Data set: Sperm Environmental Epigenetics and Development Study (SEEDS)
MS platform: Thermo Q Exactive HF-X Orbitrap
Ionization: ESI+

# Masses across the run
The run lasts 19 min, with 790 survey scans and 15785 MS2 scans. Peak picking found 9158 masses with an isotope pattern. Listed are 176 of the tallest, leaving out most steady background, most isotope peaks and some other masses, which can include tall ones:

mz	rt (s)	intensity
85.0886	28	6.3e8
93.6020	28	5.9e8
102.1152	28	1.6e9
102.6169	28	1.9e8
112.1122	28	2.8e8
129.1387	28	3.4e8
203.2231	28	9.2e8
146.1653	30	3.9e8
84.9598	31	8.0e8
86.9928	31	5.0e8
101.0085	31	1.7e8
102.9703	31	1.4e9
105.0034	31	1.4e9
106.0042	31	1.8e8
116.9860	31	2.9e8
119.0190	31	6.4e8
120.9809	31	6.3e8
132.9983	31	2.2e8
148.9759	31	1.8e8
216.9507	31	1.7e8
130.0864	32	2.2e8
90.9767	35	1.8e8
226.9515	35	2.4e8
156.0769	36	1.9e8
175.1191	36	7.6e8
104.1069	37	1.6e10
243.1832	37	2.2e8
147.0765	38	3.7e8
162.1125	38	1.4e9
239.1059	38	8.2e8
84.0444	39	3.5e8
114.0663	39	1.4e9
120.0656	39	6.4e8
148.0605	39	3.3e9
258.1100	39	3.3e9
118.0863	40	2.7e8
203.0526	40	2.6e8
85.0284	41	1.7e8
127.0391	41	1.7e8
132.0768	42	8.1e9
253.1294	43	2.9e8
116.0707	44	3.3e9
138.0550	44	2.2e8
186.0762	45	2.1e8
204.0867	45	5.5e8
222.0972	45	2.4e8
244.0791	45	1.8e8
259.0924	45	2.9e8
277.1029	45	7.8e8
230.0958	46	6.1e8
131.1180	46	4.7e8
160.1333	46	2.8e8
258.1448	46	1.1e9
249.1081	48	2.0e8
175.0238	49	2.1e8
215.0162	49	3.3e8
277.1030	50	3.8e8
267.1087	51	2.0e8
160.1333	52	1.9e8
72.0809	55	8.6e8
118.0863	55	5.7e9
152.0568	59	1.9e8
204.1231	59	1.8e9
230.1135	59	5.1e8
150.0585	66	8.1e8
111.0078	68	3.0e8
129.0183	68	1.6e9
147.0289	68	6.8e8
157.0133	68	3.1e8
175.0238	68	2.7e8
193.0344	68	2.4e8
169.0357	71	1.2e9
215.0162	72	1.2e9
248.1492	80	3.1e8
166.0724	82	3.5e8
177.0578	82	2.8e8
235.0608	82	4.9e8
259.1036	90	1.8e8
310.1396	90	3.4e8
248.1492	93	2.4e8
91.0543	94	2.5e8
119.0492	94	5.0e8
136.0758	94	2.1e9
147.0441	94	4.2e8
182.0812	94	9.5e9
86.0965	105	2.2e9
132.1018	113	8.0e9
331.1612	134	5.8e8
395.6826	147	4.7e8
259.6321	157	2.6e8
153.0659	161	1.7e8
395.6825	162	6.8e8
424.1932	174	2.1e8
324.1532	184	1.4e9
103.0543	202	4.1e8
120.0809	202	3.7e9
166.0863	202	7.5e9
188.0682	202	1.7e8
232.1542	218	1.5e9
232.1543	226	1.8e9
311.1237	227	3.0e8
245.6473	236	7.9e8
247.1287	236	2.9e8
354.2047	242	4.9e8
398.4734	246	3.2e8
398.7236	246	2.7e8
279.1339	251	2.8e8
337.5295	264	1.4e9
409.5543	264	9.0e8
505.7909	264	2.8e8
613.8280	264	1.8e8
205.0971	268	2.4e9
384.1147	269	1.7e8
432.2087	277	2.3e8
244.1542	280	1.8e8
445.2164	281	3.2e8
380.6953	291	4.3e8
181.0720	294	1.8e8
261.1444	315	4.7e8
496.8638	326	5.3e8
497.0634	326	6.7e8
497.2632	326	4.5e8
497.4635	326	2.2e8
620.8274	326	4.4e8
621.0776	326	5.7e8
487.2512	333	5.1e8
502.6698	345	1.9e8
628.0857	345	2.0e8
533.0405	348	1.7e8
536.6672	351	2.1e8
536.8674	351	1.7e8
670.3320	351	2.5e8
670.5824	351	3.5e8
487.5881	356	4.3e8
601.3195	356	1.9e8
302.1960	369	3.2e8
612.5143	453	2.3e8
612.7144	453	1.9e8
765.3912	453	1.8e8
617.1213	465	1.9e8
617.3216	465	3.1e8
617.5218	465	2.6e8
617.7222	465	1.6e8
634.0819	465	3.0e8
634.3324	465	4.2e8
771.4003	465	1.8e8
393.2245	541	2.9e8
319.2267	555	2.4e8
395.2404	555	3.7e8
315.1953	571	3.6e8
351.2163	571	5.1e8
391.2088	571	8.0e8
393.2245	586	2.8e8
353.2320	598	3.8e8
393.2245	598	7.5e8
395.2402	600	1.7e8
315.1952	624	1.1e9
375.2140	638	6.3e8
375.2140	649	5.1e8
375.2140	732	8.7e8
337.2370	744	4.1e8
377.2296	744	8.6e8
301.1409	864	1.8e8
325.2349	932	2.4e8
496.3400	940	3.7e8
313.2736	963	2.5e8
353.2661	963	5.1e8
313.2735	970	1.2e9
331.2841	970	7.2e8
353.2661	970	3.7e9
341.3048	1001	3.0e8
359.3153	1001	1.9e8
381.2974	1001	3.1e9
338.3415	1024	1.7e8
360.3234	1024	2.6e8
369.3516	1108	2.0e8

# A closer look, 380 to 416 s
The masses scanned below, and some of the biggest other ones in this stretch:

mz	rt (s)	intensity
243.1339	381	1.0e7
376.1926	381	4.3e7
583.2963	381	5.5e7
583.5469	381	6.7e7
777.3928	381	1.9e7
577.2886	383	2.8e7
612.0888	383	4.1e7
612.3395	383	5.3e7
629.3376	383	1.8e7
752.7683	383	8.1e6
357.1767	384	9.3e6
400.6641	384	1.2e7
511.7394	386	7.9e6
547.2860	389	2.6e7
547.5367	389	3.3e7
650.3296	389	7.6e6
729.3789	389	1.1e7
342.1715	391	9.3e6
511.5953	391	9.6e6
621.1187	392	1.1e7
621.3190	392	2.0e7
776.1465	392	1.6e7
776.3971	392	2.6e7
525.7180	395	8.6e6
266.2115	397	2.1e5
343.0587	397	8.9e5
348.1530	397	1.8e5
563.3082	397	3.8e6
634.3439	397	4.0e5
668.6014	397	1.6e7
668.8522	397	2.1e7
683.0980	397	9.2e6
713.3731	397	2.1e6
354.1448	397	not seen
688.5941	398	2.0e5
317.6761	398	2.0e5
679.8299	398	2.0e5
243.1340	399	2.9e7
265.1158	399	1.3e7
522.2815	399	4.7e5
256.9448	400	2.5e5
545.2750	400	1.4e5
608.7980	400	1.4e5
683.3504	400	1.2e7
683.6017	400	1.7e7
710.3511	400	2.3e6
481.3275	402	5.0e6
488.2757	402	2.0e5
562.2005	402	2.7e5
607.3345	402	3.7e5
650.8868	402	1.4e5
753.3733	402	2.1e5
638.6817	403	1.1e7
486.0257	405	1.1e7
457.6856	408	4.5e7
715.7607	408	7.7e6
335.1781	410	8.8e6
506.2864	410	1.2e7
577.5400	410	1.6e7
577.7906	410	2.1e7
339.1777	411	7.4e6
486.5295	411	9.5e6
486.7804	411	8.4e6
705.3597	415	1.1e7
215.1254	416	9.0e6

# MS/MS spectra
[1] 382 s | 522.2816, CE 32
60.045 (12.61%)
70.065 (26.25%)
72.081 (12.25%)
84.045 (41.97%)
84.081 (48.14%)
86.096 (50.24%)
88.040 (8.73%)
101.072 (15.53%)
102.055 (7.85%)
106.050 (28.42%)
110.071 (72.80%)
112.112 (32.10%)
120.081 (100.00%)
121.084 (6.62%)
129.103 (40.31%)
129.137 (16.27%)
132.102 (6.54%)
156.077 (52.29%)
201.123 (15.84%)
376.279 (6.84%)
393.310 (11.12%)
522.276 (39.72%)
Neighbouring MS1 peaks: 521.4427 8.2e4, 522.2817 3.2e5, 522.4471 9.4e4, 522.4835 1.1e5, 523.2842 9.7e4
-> Likely formula C26H39N3O8 ([M+H]+, ion C26H40N3O8+). Confidence 0.72. The spectrum may be mixed.
Peak formulas, by exact mass:
- m/z 522.276 precursor
- m/z 201.123 C9H17N2O3+
- m/z 156.077 C6H10N3O2+
- m/z 132.102 C6H14NO2+
- m/z 129.103 C6H13N2O+
- m/z 120.081 C8H10N+
- m/z 112.112 C7H14N+
- m/z 110.071 C5H8N3+
- m/z 106.050 C3H8NO3+
- m/z 102.055 C4H8NO2+
- m/z 101.072 C4H9N2O+
- m/z 88.040 C3H6NO2+
- m/z 86.096 C5H12N+
- m/z 84.081 C5H10N+
- m/z 84.045 C4H6NO+
- m/z 72.081 C4H10N+
- m/z 70.065 C4H8N+
- m/z 60.045 C2H6NO+

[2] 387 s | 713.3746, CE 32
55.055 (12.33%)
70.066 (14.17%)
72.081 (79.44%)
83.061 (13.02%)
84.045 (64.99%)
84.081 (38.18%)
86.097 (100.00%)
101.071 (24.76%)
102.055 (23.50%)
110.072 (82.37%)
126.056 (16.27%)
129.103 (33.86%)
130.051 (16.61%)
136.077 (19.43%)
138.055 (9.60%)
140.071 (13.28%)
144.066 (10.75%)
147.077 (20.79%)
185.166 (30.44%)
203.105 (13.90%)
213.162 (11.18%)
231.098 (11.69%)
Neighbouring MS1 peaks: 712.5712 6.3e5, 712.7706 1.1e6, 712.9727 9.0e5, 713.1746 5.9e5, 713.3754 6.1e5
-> Fragments with one fitting formula: 147.077 C5H11N2O3+, 140.071 C7H10NO2+, 138.055 C7H8NO2+, 130.051 C5H8NO3+, 129.103 C6H13N2O+, 110.072 C5H8N3+, 102.055 C4H8NO2+, 101.071 C4H9N2O+, 86.097 C5H12N+, 84.081 C5H10N+, 84.045 C4H6NO+, 83.061 C4H7N2+, 72.081 C4H10N+, 70.066 C4H8N+, 55.055 C4H7+. The spectrum may be mixed.

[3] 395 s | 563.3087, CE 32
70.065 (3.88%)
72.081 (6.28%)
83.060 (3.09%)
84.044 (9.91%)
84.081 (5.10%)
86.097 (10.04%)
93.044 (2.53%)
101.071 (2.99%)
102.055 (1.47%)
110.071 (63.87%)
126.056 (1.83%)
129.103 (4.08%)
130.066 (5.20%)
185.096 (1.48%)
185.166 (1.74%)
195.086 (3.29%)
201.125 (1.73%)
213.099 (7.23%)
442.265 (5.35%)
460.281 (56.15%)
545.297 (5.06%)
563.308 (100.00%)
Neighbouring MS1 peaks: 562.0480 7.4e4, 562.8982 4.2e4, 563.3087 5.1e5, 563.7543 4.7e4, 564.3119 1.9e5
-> Fragments with one fitting formula: 129.103 C6H13N2O+, 110.071 C5H8N3+, 86.097 C5H12N+, 84.081 C5H10N+, 84.044 C4H6NO+, 72.081 C4H10N+, 70.065 C4H8N+.

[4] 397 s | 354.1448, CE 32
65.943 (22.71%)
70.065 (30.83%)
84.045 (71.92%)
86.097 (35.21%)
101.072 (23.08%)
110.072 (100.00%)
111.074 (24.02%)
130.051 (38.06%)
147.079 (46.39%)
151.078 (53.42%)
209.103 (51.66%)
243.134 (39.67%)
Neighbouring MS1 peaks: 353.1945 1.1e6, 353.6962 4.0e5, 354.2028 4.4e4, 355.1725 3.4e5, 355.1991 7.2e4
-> Fragments with one fitting formula: 86.097 C5H12N+, 70.065 C4H8N+.

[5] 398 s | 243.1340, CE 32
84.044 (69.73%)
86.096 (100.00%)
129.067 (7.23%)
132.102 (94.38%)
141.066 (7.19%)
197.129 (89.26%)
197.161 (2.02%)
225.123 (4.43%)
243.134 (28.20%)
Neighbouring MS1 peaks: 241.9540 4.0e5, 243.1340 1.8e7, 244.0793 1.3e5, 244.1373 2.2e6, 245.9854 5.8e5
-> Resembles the [M+H]+ spectrum of Pyroglutamylvaline (CC(C)C(NC(=O)C1CCC(=O)N1)C(=O)O, m/z 229.1183); the precursor differs by +CH2. Ion C11H19N2O4+, neutral C11H18N2O4. Reads as one more CH2 (methylated form or homolog). The scaffold is a hypothesis.
Peak formulas, by exact mass:
- m/z 243.134 precursor
- m/z 225.123 C11H17N2O3+ (loss of H2O)
- m/z 197.129 C10H17N2O2+ (loss of CH2O2)
- m/z 132.102 C6H14NO2+
- m/z 129.067 C5H9N2O2+
- m/z 86.096 C5H12N+
- m/z 84.044 C4H6NO+

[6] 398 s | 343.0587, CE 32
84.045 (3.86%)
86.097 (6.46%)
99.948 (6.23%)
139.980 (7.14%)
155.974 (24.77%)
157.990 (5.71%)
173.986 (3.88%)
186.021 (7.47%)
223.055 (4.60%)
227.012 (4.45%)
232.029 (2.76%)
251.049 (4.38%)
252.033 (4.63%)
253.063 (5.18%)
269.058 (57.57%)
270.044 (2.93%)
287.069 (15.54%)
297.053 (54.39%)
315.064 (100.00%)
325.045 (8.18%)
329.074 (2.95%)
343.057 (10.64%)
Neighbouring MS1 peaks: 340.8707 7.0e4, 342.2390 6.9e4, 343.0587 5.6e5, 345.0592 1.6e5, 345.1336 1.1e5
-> Neutral losses: CO to 315.064, CH2O2 to 297.053, C2H2O3 to 269.058. Fragments with one fitting formula: 86.097 C5H12N+.

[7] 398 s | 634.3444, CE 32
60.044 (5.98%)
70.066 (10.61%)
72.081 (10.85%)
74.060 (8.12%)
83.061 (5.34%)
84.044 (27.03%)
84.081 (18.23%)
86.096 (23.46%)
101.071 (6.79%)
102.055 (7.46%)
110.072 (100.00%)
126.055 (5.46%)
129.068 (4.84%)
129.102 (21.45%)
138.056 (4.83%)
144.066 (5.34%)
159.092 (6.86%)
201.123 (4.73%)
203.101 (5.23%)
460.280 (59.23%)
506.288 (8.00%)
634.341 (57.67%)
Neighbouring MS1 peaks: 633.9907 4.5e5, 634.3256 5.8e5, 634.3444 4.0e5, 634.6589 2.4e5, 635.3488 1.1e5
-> Fragments with one fitting formula: 159.092 C10H11N2+, 129.102 C6H13N2O+, 126.055 C6H8NO2+, 110.072 C5H8N3+, 102.055 C4H8NO2+, 101.071 C4H9N2O+, 86.096 C5H12N+, 84.081 C5H10N+, 84.044 C4H6NO+, 83.061 C4H7N2+, 74.060 C3H8NO+, 72.081 C4H10N+, 70.066 C4H8N+, 60.044 C2H6NO+. Tentative formulas, best first: C31H48N5O9+ 0.30. The spectrum may be mixed.

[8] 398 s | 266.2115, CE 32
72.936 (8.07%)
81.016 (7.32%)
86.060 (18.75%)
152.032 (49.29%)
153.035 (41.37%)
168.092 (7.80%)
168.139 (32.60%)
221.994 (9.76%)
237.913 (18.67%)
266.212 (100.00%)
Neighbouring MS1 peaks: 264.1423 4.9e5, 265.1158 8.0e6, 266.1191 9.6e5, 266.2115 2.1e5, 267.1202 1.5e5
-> Tentative composition C16H28NO2+. This scan alone may not settle the call. The spectrum may be mixed.

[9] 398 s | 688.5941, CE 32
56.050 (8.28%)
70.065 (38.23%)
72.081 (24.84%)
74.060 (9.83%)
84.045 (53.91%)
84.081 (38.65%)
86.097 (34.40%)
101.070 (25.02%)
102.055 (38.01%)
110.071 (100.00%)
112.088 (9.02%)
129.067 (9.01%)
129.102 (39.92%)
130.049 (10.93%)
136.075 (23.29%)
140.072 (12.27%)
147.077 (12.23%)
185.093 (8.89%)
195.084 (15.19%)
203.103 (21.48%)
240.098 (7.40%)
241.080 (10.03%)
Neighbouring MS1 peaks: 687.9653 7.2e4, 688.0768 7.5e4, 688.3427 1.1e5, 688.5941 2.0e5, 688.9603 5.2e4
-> Fragments with one fitting formula: 147.077 C5H11N2O3+, 110.071 C5H8N3+, 102.055 C4H8NO2+, 86.097 C5H12N+, 84.081 C5H10N+, 84.045 C4H6NO+, 74.060 C3H8NO+, 72.081 C4H10N+, 70.065 C4H8N+. The spectrum may be mixed.

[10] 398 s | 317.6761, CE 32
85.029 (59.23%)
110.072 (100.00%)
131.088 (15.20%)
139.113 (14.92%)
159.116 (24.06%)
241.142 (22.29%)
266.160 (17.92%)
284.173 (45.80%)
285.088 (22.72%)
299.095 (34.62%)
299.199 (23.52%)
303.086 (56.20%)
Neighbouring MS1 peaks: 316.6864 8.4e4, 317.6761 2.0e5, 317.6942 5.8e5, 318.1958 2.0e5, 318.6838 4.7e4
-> Fragments with one fitting formula: 110.072 C5H8N3+, 85.029 C4H5O2+. The spectrum may be mixed.

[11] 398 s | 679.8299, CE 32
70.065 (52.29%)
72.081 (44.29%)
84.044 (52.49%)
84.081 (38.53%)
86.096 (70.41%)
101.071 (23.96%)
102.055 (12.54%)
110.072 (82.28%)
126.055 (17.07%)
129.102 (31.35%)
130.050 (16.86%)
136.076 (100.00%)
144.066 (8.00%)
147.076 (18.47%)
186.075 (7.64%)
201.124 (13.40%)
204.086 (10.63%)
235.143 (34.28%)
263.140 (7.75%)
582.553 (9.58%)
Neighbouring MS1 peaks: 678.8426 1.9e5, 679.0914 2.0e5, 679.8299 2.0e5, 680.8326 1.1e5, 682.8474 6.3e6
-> Fragments with one fitting formula: 144.066 C6H10NO3+, 136.076 C8H10NO+, 130.050 C5H8NO3+, 129.102 C6H13N2O+, 126.055 C6H8NO2+, 110.072 C5H8N3+, 102.055 C4H8NO2+, 101.071 C4H9N2O+, 86.096 C5H12N+, 84.081 C5H10N+, 84.044 C4H6NO+, 72.081 C4H10N+, 70.065 C4H8N+. The spectrum may be mixed.

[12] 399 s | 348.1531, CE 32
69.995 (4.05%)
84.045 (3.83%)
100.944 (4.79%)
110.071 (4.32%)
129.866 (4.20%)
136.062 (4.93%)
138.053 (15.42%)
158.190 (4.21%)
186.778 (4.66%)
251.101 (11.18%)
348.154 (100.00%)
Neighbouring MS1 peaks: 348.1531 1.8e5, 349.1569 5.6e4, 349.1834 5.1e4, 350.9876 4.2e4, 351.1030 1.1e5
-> Fragments with one fitting formula: 136.062 C5H6N5+, 110.071 C5H8N3+, 84.045 C4H6NO+.

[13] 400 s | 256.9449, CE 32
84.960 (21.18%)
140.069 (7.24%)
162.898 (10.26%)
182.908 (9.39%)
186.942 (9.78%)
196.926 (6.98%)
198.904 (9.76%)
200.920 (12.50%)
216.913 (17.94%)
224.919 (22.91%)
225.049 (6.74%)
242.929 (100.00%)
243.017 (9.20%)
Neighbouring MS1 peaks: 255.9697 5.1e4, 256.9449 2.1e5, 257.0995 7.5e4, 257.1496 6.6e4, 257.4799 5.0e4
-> Likely inorganic or metal-containing ion. Confidence 0.80. The spectrum may be mixed.

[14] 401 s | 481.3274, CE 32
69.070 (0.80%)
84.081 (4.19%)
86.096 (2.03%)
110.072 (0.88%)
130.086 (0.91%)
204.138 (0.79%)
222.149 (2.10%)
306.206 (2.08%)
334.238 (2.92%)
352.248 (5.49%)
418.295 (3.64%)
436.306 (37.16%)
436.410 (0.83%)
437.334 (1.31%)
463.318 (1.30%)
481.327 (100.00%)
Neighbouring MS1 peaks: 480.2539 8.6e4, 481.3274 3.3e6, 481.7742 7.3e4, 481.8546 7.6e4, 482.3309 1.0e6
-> Tentative composition C26H45N2O6+. Confidence 0.83.
Peak formulas, by exact mass:
- m/z 481.327 precursor
- m/z 436.306 C25H42NO5+ (loss of CH3NO)
- m/z 418.295 C25H40NO4+ (loss of CH5NO2)
- m/z 352.248 C20H34NO4+
- m/z 334.238 C20H32NO3+
- m/z 306.206 C18H28NO3+
- m/z 222.149 C13H20NO2+
- m/z 86.096 C5H12N+
- m/z 84.081 C5H10N+

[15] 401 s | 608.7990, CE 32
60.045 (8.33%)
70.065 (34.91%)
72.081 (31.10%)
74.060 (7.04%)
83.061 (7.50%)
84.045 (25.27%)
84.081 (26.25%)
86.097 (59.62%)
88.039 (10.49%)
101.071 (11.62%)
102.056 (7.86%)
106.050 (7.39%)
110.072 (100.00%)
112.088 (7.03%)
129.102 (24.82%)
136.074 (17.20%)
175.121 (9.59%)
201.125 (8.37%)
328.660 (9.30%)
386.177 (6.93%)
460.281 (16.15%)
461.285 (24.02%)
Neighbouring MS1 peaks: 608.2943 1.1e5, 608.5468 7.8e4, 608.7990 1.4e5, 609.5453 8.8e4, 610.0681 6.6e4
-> Fragments with one fitting formula: 129.102 C6H13N2O+, 110.072 C5H8N3+, 106.050 C3H8NO3+, 102.056 C4H8NO2+, 101.071 C4H9N2O+, 88.039 C3H6NO2+, 86.097 C5H12N+, 84.081 C5H10N+, 84.045 C4H6NO+, 83.061 C4H7N2+, 74.060 C3H8NO+, 72.081 C4H10N+, 70.065 C4H8N+. The spectrum may be mixed.

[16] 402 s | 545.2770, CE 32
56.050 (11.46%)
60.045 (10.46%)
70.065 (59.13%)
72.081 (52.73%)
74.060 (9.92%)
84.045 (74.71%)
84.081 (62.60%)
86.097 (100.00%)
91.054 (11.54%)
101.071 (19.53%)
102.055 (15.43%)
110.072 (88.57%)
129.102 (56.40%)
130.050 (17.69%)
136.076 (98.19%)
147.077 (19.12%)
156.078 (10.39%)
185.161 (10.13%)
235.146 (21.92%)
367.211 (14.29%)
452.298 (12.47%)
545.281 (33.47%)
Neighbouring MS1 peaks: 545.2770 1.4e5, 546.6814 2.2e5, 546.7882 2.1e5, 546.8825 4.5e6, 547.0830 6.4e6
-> Fragments with one fitting formula: 147.077 C5H11N2O3+, 136.076 C8H10NO+, 130.050 C5H8NO3+, 129.102 C6H13N2O+, 110.072 C5H8N3+, 102.055 C4H8NO2+, 101.071 C4H9N2O+, 91.054 C7H7+, 86.097 C5H12N+, 84.081 C5H10N+, 84.045 C4H6NO+, 74.060 C3H8NO+, 72.081 C4H10N+, 70.065 C4H8N+, 60.045 C2H6NO+, 56.050 C3H6N+.

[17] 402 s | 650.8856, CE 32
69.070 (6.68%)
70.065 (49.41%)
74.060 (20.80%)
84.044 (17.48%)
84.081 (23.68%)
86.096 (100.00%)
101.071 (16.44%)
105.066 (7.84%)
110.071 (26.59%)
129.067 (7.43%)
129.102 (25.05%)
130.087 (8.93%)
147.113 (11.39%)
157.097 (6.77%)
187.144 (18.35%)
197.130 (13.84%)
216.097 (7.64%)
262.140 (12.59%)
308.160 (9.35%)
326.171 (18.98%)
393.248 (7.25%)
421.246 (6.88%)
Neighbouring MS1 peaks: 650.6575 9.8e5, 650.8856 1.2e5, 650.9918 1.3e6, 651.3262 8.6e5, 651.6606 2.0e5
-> Fragments with one fitting formula: 157.097 C7H13N2O2+, 147.113 C6H15N2O2+, 130.087 C6H12NO2+, 129.102 C6H13N2O+, 110.071 C5H8N3+, 105.066 C3H9N2O2+, 101.071 C4H9N2O+, 86.096 C5H12N+, 84.081 C5H10N+, 84.044 C4H6NO+, 74.060 C3H8NO+, 70.065 C4H8N+, 69.070 C5H9+. The spectrum may be mixed.

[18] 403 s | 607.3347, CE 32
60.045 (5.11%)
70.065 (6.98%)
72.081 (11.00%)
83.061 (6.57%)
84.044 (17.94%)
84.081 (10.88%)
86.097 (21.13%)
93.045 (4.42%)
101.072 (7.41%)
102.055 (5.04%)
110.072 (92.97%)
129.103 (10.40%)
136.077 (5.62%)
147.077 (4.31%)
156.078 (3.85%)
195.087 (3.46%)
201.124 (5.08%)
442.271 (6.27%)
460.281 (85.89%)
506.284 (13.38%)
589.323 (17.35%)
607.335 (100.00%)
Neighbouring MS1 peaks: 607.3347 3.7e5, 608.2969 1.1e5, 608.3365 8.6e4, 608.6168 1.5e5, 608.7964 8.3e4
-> Fragments with one fitting formula: 129.103 C6H13N2O+, 110.072 C5H8N3+, 102.055 C4H8NO2+, 101.072 C4H9N2O+, 86.097 C5H12N+, 84.081 C5H10N+, 84.044 C4H6NO+, 83.061 C4H7N2+, 72.081 C4H10N+, 70.065 C4H8N+, 60.045 C2H6NO+. Tentative formulas, best first: C30H47N4O9+ 0.16.

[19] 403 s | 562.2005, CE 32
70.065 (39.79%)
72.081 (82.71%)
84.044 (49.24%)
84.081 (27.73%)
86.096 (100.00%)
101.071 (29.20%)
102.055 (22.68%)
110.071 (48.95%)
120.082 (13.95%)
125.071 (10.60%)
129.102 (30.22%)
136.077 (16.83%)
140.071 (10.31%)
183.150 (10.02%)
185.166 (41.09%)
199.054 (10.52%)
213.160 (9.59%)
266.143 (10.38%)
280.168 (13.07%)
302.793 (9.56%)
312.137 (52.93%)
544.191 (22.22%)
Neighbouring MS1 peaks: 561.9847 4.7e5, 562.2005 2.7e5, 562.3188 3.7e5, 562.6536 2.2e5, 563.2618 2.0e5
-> Fragments with one fitting formula: 140.071 C7H10NO2+, 129.102 C6H13N2O+, 125.071 C6H9N2O+, 110.071 C5H8N3+, 102.055 C4H8NO2+, 101.071 C4H9N2O+, 86.096 C5H12N+, 84.081 C5H10N+, 84.044 C4H6NO+, 72.081 C4H10N+, 70.065 C4H8N+. Tentative formulas, best first: C28H26F2N7O4+ 0.33; C25H27F3N7O5+ 0.33; C31H25FN7O3+ 0.33. The spectrum may be mixed.

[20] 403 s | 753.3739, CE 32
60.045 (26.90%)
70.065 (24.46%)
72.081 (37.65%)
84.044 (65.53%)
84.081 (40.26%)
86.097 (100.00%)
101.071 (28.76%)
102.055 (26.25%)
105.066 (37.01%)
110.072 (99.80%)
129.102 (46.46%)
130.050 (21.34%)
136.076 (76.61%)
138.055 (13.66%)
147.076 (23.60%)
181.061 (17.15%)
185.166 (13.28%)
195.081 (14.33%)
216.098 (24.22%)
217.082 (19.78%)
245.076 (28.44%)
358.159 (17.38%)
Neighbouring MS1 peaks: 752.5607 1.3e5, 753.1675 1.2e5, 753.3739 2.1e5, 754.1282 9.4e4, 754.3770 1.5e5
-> Fragments with one fitting formula: 147.076 C5H11N2O3+, 138.055 C7H8NO2+, 136.076 C8H10NO+, 130.050 C5H8NO3+, 129.102 C6H13N2O+, 110.072 C5H8N3+, 105.066 C3H9N2O2+, 102.055 C4H8NO2+, 101.071 C4H9N2O+, 86.097 C5H12N+, 84.081 C5H10N+, 84.044 C4H6NO+, 72.081 C4H10N+, 70.065 C4H8N+, 60.045 C2H6NO+.

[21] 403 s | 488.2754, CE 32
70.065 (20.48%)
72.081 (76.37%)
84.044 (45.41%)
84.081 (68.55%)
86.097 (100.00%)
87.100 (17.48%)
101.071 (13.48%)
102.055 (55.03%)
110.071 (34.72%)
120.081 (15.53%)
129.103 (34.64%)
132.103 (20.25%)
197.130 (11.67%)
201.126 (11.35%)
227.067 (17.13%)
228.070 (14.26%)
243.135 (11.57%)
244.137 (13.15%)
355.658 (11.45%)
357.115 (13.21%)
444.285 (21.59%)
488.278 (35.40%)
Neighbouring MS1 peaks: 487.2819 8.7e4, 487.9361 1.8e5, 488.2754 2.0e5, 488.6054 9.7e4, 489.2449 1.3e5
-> Tentative composition C26H38N3O6+. This ion alone may not settle the call. Confidence 0.89. The spectrum may be mixed.
Peak formulas, by exact mass:
- m/z 488.278 precursor
- m/z 444.285 C25H38N3O4+ (loss of CO2)
- m/z 227.067 C9H11N2O5+
- m/z 201.126 C12H15N3+•
- m/z 132.103 C6H14NO2+
- m/z 129.103 C6H13N2O+
- m/z 120.081 C8H10N+
- m/z 110.071 C5H8N3+
- m/z 102.055 C4H8NO2+
- m/z 101.071 C4H9N2O+
- m/z 86.097 C5H12N+
- m/z 84.081 C5H10N+
- m/z 84.044 C4H6NO+
- m/z 72.081 C4H10N+
- m/z 70.065 C4H8N+

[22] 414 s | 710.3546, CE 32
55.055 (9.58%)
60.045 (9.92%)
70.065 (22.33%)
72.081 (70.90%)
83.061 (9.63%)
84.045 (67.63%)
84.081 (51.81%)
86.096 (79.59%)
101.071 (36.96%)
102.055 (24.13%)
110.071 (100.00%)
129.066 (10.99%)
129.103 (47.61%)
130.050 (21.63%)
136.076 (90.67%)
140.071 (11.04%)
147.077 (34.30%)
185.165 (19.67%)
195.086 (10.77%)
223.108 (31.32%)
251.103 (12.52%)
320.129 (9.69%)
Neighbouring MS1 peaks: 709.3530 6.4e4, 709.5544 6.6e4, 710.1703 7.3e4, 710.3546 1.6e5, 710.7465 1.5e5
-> Fragments with one fitting formula: 147.077 C5H11N2O3+, 140.071 C7H10NO2+, 136.076 C8H10NO+, 130.050 C5H8NO3+, 129.103 C6H13N2O+, 129.066 C5H9N2O2+, 110.071 C5H8N3+, 102.055 C4H8NO2+, 101.071 C4H9N2O+, 86.096 C5H12N+, 84.081 C5H10N+, 84.045 C4H6NO+, 83.061 C4H7N2+, 72.081 C4H10N+, 70.065 C4H8N+, 60.045 C2H6NO+, 55.055 C4H7+. Tentative formulas, best first: C40H48N5O7+ 0.13. The spectrum may be mixed.

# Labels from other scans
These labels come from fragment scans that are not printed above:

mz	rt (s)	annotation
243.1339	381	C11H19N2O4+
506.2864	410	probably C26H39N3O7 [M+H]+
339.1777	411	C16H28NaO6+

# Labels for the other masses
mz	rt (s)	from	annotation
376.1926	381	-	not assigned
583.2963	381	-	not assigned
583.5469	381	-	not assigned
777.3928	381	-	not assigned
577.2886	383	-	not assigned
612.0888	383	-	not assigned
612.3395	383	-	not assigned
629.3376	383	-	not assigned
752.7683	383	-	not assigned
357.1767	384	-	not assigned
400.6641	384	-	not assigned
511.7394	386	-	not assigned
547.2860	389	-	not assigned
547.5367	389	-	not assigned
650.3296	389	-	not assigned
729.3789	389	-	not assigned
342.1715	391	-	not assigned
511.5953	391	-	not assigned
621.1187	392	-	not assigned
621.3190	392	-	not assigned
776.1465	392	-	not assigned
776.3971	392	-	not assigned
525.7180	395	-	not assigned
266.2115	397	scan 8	tentatively C16H28NO2+ (the spectrum may be mixed)
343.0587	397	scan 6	not assigned
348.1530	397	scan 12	not assigned
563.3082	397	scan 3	not assigned
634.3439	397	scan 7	not assigned
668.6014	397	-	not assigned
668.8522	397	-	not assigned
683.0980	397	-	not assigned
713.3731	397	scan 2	not assigned
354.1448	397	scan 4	not assigned
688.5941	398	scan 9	not assigned
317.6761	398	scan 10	not assigned
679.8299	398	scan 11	not assigned
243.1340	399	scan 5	probably C11H18N2O4 [M+H]+
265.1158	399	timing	probably [M+Na]+ of the molecule that gives 243.1340 (C11H18N2O4)
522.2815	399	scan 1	probably C26H39N3O8 [M+H]+ (the spectrum may be mixed)
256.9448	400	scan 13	probably an inorganic or metal-containing ion
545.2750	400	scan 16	not assigned
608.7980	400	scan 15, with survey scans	probably an isotope peak of 608.2924
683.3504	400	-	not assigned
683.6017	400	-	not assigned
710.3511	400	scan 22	not assigned
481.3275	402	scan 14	tentatively C26H45N2O6+
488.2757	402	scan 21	tentatively C26H38N3O6+ (the spectrum may be mixed)
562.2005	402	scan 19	not assigned
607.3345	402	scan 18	not assigned
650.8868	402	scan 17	not assigned
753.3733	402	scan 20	not assigned
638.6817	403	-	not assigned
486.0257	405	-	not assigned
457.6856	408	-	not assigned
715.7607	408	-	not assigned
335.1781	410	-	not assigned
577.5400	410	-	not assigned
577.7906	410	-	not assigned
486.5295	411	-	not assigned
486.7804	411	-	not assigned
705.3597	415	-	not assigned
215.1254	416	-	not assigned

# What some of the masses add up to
- At 399 s, 2 masses probably come from one molecule, C11H18N2O4: 243.1340 [M+H]+ and 265.1158 [M+Na]+.